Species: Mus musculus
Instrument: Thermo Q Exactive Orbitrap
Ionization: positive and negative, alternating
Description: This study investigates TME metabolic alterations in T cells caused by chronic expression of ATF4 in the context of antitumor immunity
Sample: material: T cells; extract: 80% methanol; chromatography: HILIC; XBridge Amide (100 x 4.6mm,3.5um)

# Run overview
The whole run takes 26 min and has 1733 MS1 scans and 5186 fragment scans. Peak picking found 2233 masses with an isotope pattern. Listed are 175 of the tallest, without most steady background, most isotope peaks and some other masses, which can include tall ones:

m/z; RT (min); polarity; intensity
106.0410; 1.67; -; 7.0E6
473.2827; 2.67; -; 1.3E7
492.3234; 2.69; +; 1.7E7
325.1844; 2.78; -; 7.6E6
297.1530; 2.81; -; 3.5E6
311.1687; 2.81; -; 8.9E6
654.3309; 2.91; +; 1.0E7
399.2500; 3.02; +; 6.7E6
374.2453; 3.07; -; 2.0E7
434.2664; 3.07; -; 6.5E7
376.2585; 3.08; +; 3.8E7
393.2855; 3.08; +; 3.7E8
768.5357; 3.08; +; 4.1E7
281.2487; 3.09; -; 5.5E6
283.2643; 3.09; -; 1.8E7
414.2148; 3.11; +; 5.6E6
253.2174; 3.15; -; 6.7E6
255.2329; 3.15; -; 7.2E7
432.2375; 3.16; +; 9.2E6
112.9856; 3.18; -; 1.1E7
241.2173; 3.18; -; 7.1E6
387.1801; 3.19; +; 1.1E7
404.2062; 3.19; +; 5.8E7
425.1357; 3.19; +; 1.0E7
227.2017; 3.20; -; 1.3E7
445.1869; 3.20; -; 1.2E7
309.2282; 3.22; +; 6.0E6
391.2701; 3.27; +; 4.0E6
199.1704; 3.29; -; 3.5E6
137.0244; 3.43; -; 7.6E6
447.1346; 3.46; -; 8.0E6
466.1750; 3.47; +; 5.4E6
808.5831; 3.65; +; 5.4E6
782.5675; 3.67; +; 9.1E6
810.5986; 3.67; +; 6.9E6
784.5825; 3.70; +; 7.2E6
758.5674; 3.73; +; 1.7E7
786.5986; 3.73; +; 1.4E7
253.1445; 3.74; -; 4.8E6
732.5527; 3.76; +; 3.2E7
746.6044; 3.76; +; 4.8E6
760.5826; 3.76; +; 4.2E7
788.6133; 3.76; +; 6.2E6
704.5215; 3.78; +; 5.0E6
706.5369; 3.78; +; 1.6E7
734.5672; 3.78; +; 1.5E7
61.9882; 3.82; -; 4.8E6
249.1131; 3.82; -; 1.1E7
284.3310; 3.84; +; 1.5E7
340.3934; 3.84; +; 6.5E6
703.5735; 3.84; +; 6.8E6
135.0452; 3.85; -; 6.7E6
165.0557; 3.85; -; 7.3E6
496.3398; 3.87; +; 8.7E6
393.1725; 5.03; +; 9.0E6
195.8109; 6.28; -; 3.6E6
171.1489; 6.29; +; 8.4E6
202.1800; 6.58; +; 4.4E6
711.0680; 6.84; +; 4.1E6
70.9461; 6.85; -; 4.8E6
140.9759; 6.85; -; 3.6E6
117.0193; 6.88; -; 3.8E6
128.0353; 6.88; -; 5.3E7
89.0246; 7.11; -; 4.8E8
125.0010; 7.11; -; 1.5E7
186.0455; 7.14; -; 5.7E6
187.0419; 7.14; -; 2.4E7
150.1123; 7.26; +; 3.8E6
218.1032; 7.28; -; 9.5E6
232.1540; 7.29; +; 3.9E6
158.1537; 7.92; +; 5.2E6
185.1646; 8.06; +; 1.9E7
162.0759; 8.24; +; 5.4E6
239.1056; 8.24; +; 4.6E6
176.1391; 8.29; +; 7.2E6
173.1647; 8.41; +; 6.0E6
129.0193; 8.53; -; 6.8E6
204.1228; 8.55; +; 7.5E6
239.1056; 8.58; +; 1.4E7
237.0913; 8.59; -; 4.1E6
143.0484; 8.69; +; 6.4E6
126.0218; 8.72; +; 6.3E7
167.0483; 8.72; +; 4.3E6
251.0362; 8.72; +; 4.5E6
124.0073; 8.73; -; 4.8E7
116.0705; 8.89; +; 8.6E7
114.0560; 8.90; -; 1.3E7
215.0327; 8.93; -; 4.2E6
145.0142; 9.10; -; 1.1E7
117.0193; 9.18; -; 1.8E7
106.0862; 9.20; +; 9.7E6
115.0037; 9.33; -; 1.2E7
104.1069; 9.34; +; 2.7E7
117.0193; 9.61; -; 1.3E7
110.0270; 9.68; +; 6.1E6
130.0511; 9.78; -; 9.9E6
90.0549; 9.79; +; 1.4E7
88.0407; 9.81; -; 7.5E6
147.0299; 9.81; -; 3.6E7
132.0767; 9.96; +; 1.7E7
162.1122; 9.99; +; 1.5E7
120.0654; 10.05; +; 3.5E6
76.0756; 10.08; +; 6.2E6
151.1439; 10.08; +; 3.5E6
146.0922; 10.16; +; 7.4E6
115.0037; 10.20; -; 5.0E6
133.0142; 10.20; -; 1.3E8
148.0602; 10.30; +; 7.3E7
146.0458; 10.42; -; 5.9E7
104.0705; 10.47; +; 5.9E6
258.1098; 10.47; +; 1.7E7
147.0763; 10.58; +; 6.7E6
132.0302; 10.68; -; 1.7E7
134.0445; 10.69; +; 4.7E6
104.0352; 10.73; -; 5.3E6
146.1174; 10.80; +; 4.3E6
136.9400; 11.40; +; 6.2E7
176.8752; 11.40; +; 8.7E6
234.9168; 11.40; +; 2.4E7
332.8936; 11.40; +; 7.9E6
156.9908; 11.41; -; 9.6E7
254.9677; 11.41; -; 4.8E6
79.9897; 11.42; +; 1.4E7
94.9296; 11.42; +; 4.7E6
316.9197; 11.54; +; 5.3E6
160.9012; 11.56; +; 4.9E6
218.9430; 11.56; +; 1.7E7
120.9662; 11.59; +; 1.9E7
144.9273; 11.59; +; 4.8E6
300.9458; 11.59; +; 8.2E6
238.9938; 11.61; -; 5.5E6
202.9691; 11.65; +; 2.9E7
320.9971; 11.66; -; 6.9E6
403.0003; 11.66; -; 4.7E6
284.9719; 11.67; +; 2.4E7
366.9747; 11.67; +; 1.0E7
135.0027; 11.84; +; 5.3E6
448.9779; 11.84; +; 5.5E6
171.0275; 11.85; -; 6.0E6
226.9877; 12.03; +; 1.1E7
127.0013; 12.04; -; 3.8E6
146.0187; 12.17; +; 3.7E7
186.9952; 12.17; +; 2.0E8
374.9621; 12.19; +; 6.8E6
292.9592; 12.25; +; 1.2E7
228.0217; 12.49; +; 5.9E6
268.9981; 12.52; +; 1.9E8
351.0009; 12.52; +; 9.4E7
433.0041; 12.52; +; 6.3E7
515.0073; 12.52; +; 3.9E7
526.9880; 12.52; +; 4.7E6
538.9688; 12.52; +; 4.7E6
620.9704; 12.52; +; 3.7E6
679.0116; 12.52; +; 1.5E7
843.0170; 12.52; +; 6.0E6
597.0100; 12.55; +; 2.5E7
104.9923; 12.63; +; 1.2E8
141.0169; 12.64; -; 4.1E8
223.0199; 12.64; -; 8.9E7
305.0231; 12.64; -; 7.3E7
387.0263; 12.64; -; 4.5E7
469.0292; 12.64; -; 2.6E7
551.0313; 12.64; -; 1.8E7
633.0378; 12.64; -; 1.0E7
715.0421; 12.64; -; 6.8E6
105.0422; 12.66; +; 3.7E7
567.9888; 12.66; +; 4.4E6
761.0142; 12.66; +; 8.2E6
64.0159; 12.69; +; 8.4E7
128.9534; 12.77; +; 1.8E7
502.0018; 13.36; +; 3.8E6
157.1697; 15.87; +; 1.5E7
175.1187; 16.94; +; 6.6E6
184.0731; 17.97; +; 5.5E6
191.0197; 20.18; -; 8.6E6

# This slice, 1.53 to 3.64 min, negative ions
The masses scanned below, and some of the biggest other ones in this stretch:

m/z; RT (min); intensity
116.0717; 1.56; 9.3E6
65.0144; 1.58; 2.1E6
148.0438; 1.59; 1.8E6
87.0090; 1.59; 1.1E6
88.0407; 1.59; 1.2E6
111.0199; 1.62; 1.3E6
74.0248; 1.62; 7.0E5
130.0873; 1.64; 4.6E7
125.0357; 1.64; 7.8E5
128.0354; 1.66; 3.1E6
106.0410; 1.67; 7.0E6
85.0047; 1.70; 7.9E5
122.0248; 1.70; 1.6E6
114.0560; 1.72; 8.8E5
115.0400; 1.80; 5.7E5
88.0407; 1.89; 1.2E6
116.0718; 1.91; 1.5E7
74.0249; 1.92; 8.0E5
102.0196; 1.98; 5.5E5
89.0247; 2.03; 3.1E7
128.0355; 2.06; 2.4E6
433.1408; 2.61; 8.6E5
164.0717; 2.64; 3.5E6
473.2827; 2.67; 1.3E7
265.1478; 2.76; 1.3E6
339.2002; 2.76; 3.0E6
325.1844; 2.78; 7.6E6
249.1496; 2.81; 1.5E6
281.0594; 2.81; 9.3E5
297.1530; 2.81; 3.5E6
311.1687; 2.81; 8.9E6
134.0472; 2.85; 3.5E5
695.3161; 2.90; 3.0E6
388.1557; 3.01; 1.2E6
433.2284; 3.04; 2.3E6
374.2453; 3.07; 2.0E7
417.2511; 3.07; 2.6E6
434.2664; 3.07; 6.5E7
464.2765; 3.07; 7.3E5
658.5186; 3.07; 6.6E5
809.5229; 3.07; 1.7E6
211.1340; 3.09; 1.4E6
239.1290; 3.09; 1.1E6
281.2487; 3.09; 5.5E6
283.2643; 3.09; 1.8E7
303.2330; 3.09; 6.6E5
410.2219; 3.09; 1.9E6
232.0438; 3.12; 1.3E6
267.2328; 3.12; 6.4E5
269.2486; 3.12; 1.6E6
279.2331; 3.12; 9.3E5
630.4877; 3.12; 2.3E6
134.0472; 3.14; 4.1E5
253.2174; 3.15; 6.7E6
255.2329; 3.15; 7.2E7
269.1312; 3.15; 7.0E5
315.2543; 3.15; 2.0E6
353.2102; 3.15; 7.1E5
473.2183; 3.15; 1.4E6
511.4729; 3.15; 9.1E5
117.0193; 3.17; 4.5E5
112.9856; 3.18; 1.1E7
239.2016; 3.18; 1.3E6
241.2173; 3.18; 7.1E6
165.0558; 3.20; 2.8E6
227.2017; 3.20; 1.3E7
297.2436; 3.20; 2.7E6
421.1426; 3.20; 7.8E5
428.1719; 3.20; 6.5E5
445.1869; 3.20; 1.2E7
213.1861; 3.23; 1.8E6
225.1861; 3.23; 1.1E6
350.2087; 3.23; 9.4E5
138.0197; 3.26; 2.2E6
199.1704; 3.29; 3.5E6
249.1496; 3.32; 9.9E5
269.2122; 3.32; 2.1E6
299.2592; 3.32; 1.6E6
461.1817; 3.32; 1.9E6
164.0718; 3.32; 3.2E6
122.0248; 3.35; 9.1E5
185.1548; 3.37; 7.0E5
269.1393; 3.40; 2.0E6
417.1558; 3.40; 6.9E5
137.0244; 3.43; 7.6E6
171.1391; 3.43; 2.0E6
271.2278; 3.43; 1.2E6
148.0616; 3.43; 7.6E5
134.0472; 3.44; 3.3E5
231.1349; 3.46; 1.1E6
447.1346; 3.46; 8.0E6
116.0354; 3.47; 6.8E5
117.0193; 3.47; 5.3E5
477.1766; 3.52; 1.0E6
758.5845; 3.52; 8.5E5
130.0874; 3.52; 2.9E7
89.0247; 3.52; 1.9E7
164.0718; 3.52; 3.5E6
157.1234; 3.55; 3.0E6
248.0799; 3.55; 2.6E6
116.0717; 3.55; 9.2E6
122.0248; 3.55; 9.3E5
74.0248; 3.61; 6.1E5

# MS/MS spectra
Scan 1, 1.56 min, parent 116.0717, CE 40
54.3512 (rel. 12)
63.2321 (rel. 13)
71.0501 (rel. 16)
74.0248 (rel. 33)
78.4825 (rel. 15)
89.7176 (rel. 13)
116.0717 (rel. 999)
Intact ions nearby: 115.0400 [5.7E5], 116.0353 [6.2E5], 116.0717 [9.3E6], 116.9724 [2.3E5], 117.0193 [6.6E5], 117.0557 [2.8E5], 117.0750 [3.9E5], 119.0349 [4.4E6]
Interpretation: The ion is C5H10NO2-. A better scan would help confirm this.

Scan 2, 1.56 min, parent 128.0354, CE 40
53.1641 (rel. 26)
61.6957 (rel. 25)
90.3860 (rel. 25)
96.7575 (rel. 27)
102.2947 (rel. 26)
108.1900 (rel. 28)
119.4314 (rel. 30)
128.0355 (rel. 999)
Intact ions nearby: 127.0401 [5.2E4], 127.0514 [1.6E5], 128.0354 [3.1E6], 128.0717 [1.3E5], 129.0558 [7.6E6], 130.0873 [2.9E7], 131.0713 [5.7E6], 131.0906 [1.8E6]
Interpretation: Ion formula probably C5H6NO3-. A better scan would help confirm this.

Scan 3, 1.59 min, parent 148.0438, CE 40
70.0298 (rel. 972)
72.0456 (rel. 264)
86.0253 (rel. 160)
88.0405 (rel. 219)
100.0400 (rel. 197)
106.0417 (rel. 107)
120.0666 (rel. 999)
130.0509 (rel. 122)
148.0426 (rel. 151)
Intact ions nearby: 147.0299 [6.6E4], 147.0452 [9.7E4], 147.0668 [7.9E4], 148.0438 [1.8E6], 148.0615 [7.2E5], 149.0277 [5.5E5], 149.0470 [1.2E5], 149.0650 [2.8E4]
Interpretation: The ion is C5H10NO2S-. Class: Carboxylic acids and derivatives.
Peak assignments: m/z 70.0298 C3H4NO- (C2H6OS lost) | m/z 72.0456 C3H6NO- (C2H4OS lost) | m/z 86.0253 C3H4NO2- (C2H6S lost) | m/z 88.0405 C3H6NO2- (C2H4S lost) | m/z 100.0400 C4H6NO2- (CH4S lost) | m/z 148.0426 precursor

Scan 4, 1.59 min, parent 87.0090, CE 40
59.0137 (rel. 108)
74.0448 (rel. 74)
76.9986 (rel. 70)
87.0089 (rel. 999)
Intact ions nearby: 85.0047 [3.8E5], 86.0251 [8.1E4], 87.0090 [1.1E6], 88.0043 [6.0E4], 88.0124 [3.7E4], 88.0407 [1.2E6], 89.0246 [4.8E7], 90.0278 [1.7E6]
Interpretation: Ion formula probably C3H3O3-.

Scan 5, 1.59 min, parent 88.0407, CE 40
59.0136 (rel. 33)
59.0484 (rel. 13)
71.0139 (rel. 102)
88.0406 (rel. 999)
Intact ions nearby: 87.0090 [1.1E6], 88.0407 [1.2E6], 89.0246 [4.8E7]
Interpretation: C3H6NO2-; most likely C3H7NO2 as [M-H]-. No structure assigned.
Peak assignments: m/z 59.0136 C2H3O2- (CH3N lost) | m/z 71.0139 C3H3O2- (NH3 lost) | m/z 88.0406 precursor

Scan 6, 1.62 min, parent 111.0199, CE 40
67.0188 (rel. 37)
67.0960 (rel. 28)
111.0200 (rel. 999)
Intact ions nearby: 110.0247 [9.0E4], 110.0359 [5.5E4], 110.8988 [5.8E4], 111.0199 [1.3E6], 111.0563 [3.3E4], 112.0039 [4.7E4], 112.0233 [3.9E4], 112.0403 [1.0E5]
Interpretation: The ion is C4H3N2O2-. A better scan would help confirm this.

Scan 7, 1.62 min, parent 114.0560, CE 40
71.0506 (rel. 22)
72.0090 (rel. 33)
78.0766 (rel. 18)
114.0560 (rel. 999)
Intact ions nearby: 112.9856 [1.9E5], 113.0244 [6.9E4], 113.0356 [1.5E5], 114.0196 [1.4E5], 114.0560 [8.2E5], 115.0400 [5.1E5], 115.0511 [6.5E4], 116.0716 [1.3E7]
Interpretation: C5H8NO2-; most likely C5H9NO2 as [M-H]-. No structure assigned.
Peak assignments: m/z 71.0506 C4H7O- (HNCO lost) | m/z 72.0090 C2H2NO2- (C3H6 lost) | m/z 114.0560 precursor

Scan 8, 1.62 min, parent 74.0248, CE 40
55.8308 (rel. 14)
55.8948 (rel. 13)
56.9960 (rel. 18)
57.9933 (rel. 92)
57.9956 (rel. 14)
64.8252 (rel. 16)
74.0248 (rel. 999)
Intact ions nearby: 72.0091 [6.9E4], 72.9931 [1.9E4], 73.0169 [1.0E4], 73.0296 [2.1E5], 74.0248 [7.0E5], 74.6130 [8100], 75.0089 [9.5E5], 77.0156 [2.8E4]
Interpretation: C2H4NO2-; most likely C2H5NO2 as [M-H]-. No structure assigned. Class: Carboxylic acids and derivatives.
Structure candidates for C2H5NO2 [M-H]-, most likely first: Acetohydroxamic acid, CC(=O)NO: 48% | Glycine, NCC(=O)O: 9% | 1-(hydroxyamino)ethenol, C=C(O)NO: 5% | something else: 38%
Peak assignments: m/z 57.9933 CNO2- (CH4 lost) | m/z 74.0248 precursor

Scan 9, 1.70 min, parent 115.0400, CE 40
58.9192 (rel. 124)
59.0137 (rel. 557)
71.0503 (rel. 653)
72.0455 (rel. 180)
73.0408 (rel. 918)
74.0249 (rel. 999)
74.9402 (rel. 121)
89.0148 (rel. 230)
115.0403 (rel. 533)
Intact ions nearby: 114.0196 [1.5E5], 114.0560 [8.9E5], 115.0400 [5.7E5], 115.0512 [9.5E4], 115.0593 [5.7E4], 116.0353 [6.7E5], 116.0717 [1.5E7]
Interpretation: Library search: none. No formula scored well. Neutral losses: CO2 to 71.0503. Low-mass fragments fit 74.0249 C2H4NO2-, 73.0408 C2H5N2O-, 71.0503 C4H7O-, 59.0137 C2H3O2-. Commonly read as 74.0249 (glycinate), though other structures fit.

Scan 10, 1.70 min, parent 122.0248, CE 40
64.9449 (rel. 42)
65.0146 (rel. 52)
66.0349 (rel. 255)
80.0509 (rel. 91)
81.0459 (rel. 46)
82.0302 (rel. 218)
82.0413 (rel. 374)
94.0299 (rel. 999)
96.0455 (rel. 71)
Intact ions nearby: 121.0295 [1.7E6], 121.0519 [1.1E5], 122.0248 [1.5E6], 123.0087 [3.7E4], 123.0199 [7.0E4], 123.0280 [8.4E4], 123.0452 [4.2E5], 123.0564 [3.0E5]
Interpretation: C6H4NO2-; most likely C6H5NO2 as [M-H]-. No structure assigned.
Peak assignments: m/z 66.0349 C4H4N- (C2O2 lost) | m/z 94.0299 C5H4NO- (CO lost)

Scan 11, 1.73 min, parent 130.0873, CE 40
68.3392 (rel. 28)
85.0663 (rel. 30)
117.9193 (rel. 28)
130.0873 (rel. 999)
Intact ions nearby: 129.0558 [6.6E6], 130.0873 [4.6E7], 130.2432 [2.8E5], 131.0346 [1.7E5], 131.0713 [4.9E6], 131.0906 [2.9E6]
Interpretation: The ion is C6H12NO2-. A better scan would help confirm this.

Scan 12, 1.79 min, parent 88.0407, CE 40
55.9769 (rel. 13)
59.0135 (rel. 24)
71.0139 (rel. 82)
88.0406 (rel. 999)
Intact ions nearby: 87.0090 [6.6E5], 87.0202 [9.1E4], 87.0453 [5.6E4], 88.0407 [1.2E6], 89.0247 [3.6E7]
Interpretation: Ion formula probably C3H6NO2-.
Structure candidates for C3H7NO2 [M-H]-, most likely first: Alanine, CC(N)C(=O)O: 6% | 3-amino-2-hydroxypropanal, NCC(O)C=O (in silico): 4% | beta-Alanine, NCCC(=O)O: 3% | something else: 87%
Peak assignments: m/z 59.0135 C2H3O2- (CH3N lost) | m/z 71.0139 C3H3O2- (NH3 lost) | m/z 88.0406 precursor

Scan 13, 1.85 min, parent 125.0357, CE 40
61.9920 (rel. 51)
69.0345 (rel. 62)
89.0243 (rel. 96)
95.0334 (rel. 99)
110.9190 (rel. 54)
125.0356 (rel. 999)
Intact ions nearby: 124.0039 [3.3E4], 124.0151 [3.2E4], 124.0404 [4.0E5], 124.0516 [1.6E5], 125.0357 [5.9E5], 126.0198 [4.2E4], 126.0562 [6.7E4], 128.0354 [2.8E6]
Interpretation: The ion is C5H5N2O2-. A better scan would help confirm this.

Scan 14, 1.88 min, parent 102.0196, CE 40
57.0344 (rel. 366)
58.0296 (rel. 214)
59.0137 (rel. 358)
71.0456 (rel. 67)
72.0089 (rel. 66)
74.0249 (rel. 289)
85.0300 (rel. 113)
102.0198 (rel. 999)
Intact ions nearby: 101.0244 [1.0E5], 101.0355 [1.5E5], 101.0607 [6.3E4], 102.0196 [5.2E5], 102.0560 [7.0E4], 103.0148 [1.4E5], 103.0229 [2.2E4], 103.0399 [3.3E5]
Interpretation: The ion is C3H4NO3-. Class: Carboxylic acids and derivatives.
Peak assignments: m/z 58.0296 C2H4NO- (CO2 lost) | m/z 59.0137 C2H3O2- (HNCO lost) | m/z 72.0089 C2H2NO2- (CH2O lost) | m/z 74.0249 C2H4NO2- (CO lost) | m/z 102.0198 precursor

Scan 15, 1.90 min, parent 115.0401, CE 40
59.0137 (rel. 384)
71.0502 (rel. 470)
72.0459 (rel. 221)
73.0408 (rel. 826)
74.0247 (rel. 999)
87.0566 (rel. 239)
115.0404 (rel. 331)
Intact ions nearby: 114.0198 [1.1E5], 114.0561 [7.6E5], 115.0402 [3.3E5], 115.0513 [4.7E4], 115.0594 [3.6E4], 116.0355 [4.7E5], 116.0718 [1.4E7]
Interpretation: C5H7O3-; most likely C5H8O3 as [M-H]-. No structure assigned. Some main peaks are unassigned, so the spectrum may be mixed.

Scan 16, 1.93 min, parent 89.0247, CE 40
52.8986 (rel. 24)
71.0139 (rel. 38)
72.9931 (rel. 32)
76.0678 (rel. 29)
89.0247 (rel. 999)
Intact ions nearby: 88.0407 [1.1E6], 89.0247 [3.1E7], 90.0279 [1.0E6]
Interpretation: [M-H]- of C3H6O3; a weak lead is Lactic acid, CC(O)C(=O)O or something close to it.
Structure candidates for C3H6O3 [M-H]-, most likely first: Lactic acid, CC(O)C(=O)O: 41% | 1,1-dihydroxypropan-2-one, CC(=O)C(O)O: 13% | Dihydroxyacetone, O=C(CO)CO: 5% | something else: 41%
Peak assignments: m/z 71.0139 C3H3O2- (H2O lost) | m/z 72.9931 C2HO3- (CH4 lost) | m/z 89.0247 precursor

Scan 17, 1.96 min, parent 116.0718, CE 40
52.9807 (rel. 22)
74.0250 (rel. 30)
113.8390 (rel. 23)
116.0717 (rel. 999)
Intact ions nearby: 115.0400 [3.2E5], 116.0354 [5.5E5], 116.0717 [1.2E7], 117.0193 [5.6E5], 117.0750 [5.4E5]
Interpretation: Ion formula probably C5H10NO2-.

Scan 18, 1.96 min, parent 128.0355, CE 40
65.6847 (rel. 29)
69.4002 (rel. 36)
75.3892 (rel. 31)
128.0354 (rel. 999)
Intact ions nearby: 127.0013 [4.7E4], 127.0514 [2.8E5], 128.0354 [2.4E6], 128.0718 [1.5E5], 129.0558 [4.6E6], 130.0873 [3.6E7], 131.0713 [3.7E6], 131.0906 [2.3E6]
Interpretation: Ion formula probably C5H6NO3-. A better scan would help confirm this.

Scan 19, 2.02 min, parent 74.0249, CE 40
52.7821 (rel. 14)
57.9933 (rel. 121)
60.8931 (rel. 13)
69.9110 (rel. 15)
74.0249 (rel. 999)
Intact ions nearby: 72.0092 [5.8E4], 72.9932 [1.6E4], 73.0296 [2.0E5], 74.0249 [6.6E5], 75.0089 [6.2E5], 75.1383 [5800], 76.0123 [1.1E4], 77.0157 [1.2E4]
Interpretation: Ion formula probably C2H4NO2-.
Peak assignments: m/z 57.9933 CNO2- (CH4 lost) | m/z 74.0249 precursor

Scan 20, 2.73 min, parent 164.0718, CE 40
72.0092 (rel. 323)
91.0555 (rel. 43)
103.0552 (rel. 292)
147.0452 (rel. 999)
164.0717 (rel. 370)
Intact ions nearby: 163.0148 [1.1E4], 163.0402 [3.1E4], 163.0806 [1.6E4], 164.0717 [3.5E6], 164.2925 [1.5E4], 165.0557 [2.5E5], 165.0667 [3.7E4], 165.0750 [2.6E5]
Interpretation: Phenylalanine, NC(Cc1ccccc1)C(=O)O or a close isomer (C9H11NO2, [M-H]-). Class: Carboxylic acids and derivatives.
Structure candidates for C9H11NO2 [M-H]-, most likely first: Phenylalanine, NC(Cc1ccccc1)C(=O)O: 48% | something else: 52%
Peak assignments: m/z 72.0092 C2H2NO2- (C7H8 lost) | m/z 91.0555 C7H7- (C2H3NO2 lost) | m/z 103.0552 C8H7- (CH3NO2 lost) | m/z 147.0452 C9H7O2- (NH3 lost) | m/z 164.0717 precursor

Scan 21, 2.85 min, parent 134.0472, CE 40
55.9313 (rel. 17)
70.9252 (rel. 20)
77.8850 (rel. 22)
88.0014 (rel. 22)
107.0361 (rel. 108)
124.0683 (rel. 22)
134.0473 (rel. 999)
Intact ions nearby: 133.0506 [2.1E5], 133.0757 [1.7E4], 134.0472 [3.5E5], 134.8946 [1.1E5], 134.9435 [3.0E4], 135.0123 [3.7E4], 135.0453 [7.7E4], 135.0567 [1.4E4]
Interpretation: The ion is C5H4N5-.
Peak assignments: m/z 107.0361 C4H3N4- (HCN lost) | m/z 134.0473 precursor

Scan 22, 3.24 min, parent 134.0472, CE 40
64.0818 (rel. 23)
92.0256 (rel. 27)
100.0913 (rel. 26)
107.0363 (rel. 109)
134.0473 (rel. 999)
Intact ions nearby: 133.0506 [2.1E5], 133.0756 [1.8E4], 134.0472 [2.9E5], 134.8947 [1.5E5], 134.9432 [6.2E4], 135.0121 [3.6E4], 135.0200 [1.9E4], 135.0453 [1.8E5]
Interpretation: The ion is C5H4N5-.
Peak assignments: m/z 92.0256 C4H2N3- (CH2N2 lost) | m/z 107.0363 C4H3N4- (HCN lost) | m/z 134.0473 precursor

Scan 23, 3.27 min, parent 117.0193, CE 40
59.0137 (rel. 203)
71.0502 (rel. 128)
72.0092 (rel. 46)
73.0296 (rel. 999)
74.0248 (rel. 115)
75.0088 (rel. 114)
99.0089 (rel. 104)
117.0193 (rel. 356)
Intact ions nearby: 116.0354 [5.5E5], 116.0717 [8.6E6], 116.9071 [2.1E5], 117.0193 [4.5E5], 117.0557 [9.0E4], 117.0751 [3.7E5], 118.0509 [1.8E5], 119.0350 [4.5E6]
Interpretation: The ion is C4H5O4-.
Peak assignments: m/z 59.0137 C2H3O2- (C2H2O2 lost) | m/z 73.0296 C3H5O2- (CO2 lost) | m/z 75.0088 C2H3O3- (C2H2O lost) | m/z 99.0089 C4H3O3- (H2O lost) | m/z 117.0193 precursor

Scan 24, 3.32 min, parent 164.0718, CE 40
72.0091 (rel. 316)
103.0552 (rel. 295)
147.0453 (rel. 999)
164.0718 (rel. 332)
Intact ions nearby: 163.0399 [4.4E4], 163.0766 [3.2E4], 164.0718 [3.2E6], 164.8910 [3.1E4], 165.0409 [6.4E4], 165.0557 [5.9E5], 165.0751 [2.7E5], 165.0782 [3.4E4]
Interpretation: Phenylalanine, NC(Cc1ccccc1)C(=O)O or a close isomer (C9H11NO2, [M-H]-).
Structure candidates for C9H11NO2 [M-H]-, most likely first: Phenylalanine, NC(Cc1ccccc1)C(=O)O: 48% | something else: 52%
Peak assignments: m/z 72.0091 C2H2NO2- (C7H8 lost) | m/z 103.0552 C8H7- (CH3NO2 lost) | m/z 147.0453 C9H7O2- (NH3 lost) | m/z 164.0718 precursor

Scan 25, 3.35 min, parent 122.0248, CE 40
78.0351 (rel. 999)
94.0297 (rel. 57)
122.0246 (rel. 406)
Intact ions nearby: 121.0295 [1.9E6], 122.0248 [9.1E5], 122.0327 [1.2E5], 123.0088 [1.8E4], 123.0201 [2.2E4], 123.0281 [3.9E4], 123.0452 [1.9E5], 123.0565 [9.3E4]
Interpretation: C6H4NO2-; most likely C6H5NO2 as [M-H]-. No structure assigned.
Structure candidates for C6H5NO2 [M-H]-, most likely first: nicotinic acid, O=C(O)c1cccnc1: 18% | Isonicotinic acid, O=C(O)c1ccncc1: 6% | 3,4-didehydro-1,2-dihydropyridine-6-carboxylic acid, O=C(O)C1=CC#CCN1: 4% | something else: 72%
Peak assignments: m/z 78.0351 C5H4N- (CO2 lost) | m/z 94.0297 C5H4NO- (CO lost) | m/z 122.0246 precursor

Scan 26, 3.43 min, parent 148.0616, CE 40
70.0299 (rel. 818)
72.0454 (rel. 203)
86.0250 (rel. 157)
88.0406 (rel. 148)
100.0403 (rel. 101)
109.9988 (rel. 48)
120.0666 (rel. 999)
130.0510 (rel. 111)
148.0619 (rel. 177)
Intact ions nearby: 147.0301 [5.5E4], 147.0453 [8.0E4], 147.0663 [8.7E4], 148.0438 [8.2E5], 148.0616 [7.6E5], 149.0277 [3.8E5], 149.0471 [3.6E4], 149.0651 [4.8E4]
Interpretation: The ion is C5H10NO4-.
Peak assignments: m/z 70.0299 C3H4NO- (C2H6O3 lost) | m/z 72.0454 C3H6NO- (C2H4O3 lost) | m/z 86.0250 C3H4NO2- (C2H6O2 lost) | m/z 88.0406 C3H6NO2- (C2H4O2 lost) | m/z 100.0403 C4H6NO2- (CH4O2 lost) | m/z 120.0666 C4H10NO3- (CO lost) | m/z 130.0510 C5H8NO3- (H2O lost) | m/z 148.0619 precursor

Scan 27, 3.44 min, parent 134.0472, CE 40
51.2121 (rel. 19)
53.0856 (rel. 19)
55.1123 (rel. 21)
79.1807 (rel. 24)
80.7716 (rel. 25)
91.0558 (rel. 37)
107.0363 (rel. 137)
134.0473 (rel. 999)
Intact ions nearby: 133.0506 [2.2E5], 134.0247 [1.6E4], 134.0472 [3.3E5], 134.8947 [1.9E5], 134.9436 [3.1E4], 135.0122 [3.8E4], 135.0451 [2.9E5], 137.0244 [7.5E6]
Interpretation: The ion is C5H4N5-.

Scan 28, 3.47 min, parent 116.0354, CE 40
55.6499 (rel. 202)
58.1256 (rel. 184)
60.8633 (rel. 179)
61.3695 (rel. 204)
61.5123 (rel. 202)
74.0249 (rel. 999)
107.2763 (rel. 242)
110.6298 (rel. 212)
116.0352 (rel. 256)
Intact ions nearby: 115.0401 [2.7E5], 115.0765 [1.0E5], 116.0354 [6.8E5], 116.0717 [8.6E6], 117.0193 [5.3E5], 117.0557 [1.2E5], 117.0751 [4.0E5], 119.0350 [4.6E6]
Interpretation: The ion is C4H6NO3-. A better scan would help confirm this. The spectrum may be mixed.

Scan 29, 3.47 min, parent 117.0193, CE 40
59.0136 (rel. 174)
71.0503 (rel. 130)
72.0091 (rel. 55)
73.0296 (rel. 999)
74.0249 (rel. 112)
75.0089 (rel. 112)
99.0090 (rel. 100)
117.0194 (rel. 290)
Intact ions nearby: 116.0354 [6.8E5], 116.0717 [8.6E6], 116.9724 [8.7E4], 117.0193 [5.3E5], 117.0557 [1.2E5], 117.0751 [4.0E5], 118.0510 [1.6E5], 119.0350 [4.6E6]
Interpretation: The ion is C4H5O4-.
Peak assignments: m/z 59.0136 C2H3O2- (C2H2O2 lost) | m/z 73.0296 C3H5O2- (CO2 lost) | m/z 75.0089 C2H3O3- (C2H2O lost) | m/z 99.0090 C4H3O3- (H2O lost) | m/z 117.0194 precursor

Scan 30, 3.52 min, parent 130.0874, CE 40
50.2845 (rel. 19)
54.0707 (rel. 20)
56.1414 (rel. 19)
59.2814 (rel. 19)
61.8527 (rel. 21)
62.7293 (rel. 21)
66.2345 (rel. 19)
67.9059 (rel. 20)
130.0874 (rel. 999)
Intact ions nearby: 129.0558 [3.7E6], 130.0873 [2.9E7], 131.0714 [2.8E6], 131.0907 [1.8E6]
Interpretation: The ion is C6H12NO2-. A better scan would help confirm this.

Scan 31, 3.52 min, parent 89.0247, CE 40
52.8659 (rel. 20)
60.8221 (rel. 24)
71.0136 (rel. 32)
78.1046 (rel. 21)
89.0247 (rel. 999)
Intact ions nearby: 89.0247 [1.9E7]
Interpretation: The ion is C3H5O3-. A better scan would help confirm this.

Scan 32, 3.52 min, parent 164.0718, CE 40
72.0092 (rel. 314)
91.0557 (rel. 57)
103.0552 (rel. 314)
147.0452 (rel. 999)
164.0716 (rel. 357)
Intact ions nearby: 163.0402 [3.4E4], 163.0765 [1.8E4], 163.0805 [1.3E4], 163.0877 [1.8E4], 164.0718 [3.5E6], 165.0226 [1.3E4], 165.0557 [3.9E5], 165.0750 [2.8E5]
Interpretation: Phenylalanine, NC(Cc1ccccc1)C(=O)O or a close isomer (C9H11NO2, [M-H]-). Class: Carboxylic acids and derivatives.
Structure candidates for C9H11NO2 [M-H]-, most likely first: Phenylalanine, NC(Cc1ccccc1)C(=O)O: 48% | something else: 52%
Peak assignments: m/z 72.0092 C2H2NO2- (C7H8 lost) | m/z 91.0557 C7H7- (C2H3NO2 lost) | m/z 103.0552 C8H7- (CH3NO2 lost) | m/z 147.0452 C9H7O2- (NH3 lost) | m/z 164.0716 precursor

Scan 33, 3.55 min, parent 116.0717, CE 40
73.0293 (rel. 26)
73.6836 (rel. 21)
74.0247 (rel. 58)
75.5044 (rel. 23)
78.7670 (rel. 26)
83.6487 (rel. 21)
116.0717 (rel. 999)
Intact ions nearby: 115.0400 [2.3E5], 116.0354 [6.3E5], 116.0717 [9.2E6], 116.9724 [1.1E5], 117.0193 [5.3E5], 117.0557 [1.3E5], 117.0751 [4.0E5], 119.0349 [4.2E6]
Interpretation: The ion is C5H10NO2-.

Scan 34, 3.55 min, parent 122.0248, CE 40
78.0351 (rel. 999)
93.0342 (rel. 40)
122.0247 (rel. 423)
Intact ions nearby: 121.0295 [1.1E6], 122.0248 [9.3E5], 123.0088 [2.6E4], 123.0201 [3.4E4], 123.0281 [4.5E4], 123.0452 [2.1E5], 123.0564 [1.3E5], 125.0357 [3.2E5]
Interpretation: C6H4NO2-; most likely C6H5NO2 as [M-H]-. No structure assigned.
Structure candidates for C6H5NO2 [M-H]-, most likely first: nicotinic acid, O=C(O)c1cccnc1: 41% | Isonicotinic acid, O=C(O)c1ccncc1: 9% | something else: 50%
Peak assignments: m/z 78.0351 C5H4N- (CO2 lost) | m/z 122.0247 precursor

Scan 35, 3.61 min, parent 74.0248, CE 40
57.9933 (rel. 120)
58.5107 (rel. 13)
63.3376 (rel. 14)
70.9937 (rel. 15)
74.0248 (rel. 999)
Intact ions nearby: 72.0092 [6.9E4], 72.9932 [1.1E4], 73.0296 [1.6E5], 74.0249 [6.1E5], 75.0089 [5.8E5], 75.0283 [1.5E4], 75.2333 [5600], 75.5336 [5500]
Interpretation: C2H4NO2-; most likely C2H5NO2 as [M-H]-. No structure assigned. A better scan would help confirm this.
Structure candidates for C2H5NO2 [M-H]-, most likely first: Acetohydroxamic acid, CC(=O)NO: 39% | Glycine, NCC(=O)O: 9% | 1-(hydroxyamino)ethenol, C=C(O)NO: 4% | something else: 48%
Peak assignments: m/z 57.9933 CNO2- (CH4 lost) | m/z 74.0248 precursor

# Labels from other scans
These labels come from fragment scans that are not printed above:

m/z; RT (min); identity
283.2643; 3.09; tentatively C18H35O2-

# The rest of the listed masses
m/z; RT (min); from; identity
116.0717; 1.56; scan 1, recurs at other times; probably C5H10NO2- (perhaps background, or a peak's tail)
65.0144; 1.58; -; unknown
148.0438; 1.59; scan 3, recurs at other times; C5H10NO2S- (perhaps background, or a peak's tail)
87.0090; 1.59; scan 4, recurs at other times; tentatively C3H3O3- (perhaps background, or a peak's tail)
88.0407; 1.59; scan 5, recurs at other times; probably C3H7NO2 [M-H]- (perhaps background, or a peak's tail)
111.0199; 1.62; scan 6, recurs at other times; probably C4H3N2O2- (perhaps background, or a peak's tail)
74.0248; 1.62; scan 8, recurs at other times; probably C2H5NO2 [M-H]- (perhaps background, or a peak's tail)
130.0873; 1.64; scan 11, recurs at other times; probably C6H12NO2- (perhaps background, or a peak's tail)
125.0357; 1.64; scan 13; probably C5H5N2O2-
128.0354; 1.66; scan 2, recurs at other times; tentatively C5H6NO3- (perhaps background, or a peak's tail)
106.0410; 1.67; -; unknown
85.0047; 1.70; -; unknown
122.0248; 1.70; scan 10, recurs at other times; probably C6H5NO2 [M-H]- (perhaps background, or a peak's tail)
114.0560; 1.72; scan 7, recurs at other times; probably C5H9NO2 [M-H]- (perhaps background, or a peak's tail)
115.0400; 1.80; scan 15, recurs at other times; probably C5H8O3 [M-H]- (the spectrum may be mixed) (perhaps background, or a peak's tail)
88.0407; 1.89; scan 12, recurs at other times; tentatively C3H6NO2- (perhaps background, or a peak's tail)
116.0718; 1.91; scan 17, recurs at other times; tentatively C5H10NO2- (perhaps background, or a peak's tail)
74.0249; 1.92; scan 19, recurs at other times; tentatively C2H4NO2- (perhaps background, or a peak's tail)
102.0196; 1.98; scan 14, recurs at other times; C3H4NO3- (perhaps background, or a peak's tail)
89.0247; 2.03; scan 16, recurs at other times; tentatively Lactic acid or an isomer, C3H6O3 [M-H]- (perhaps background, or a peak's tail)
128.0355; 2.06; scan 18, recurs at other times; tentatively C5H6NO3- (perhaps background, or a peak's tail)
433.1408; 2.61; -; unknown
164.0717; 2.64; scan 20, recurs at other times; Phenylalanine or an isomer, C9H11NO2 [M-H]- (perhaps background, or a peak's tail)
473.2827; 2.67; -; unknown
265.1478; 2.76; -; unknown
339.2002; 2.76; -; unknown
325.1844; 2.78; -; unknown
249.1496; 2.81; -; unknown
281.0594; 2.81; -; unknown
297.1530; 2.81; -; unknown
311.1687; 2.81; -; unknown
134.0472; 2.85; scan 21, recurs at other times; C5H4N5- (perhaps background, or a peak's tail)
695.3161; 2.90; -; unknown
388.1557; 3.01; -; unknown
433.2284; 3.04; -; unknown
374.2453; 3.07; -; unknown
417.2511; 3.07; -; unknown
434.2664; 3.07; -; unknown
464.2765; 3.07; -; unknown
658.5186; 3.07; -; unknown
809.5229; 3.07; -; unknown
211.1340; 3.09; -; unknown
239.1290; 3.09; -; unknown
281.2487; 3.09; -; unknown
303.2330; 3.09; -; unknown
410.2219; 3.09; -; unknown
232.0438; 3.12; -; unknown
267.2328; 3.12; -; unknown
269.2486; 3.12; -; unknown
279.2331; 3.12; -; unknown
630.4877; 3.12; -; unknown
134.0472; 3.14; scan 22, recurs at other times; C5H4N5- (perhaps background, or a peak's tail)
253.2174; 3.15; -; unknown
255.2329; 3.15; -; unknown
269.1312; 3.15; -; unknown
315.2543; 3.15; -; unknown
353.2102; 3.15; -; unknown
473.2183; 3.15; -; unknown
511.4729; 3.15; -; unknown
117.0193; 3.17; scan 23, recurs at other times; C4H5O4- (perhaps background, or a peak's tail)
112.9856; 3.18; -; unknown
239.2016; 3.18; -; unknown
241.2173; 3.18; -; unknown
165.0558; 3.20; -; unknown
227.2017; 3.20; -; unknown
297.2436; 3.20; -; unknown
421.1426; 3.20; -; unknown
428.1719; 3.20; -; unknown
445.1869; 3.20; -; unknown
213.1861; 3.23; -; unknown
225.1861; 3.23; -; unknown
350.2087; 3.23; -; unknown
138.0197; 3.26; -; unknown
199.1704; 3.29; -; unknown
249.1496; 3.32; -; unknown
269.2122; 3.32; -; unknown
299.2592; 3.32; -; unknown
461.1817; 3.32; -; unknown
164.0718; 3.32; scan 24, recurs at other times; Phenylalanine or an isomer, C9H11NO2 [M-H]- (perhaps background, or a peak's tail)
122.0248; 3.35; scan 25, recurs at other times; probably C6H5NO2 [M-H]- (perhaps background, or a peak's tail)
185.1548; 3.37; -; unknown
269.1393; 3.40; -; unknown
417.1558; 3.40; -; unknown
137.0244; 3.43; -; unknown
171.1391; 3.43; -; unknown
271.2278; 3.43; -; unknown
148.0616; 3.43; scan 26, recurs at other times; C5H10NO4- (perhaps background, or a peak's tail)
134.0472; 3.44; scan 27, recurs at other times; probably C5H4N5- (perhaps background, or a peak's tail)
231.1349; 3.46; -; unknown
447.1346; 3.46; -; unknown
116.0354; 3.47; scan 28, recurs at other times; probably C4H6NO3- (the spectrum may be mixed) (perhaps background, or a peak's tail)
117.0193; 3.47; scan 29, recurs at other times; C4H5O4- (perhaps background, or a peak's tail)
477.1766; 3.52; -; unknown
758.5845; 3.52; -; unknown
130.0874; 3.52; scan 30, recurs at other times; probably C6H12NO2- (perhaps background, or a peak's tail)
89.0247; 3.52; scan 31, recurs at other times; probably C3H5O3- (perhaps background, or a peak's tail)
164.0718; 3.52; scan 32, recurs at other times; Phenylalanine or an isomer, C9H11NO2 [M-H]- (perhaps background, or a peak's tail)
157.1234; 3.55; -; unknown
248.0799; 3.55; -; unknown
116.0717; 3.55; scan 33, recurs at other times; probably C5H10NO2- (perhaps background, or a peak's tail)
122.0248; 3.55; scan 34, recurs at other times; probably C6H5NO2 [M-H]- (perhaps background, or a peak's tail)
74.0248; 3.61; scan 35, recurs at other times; probably C2H5NO2 [M-H]- (perhaps background, or a peak's tail)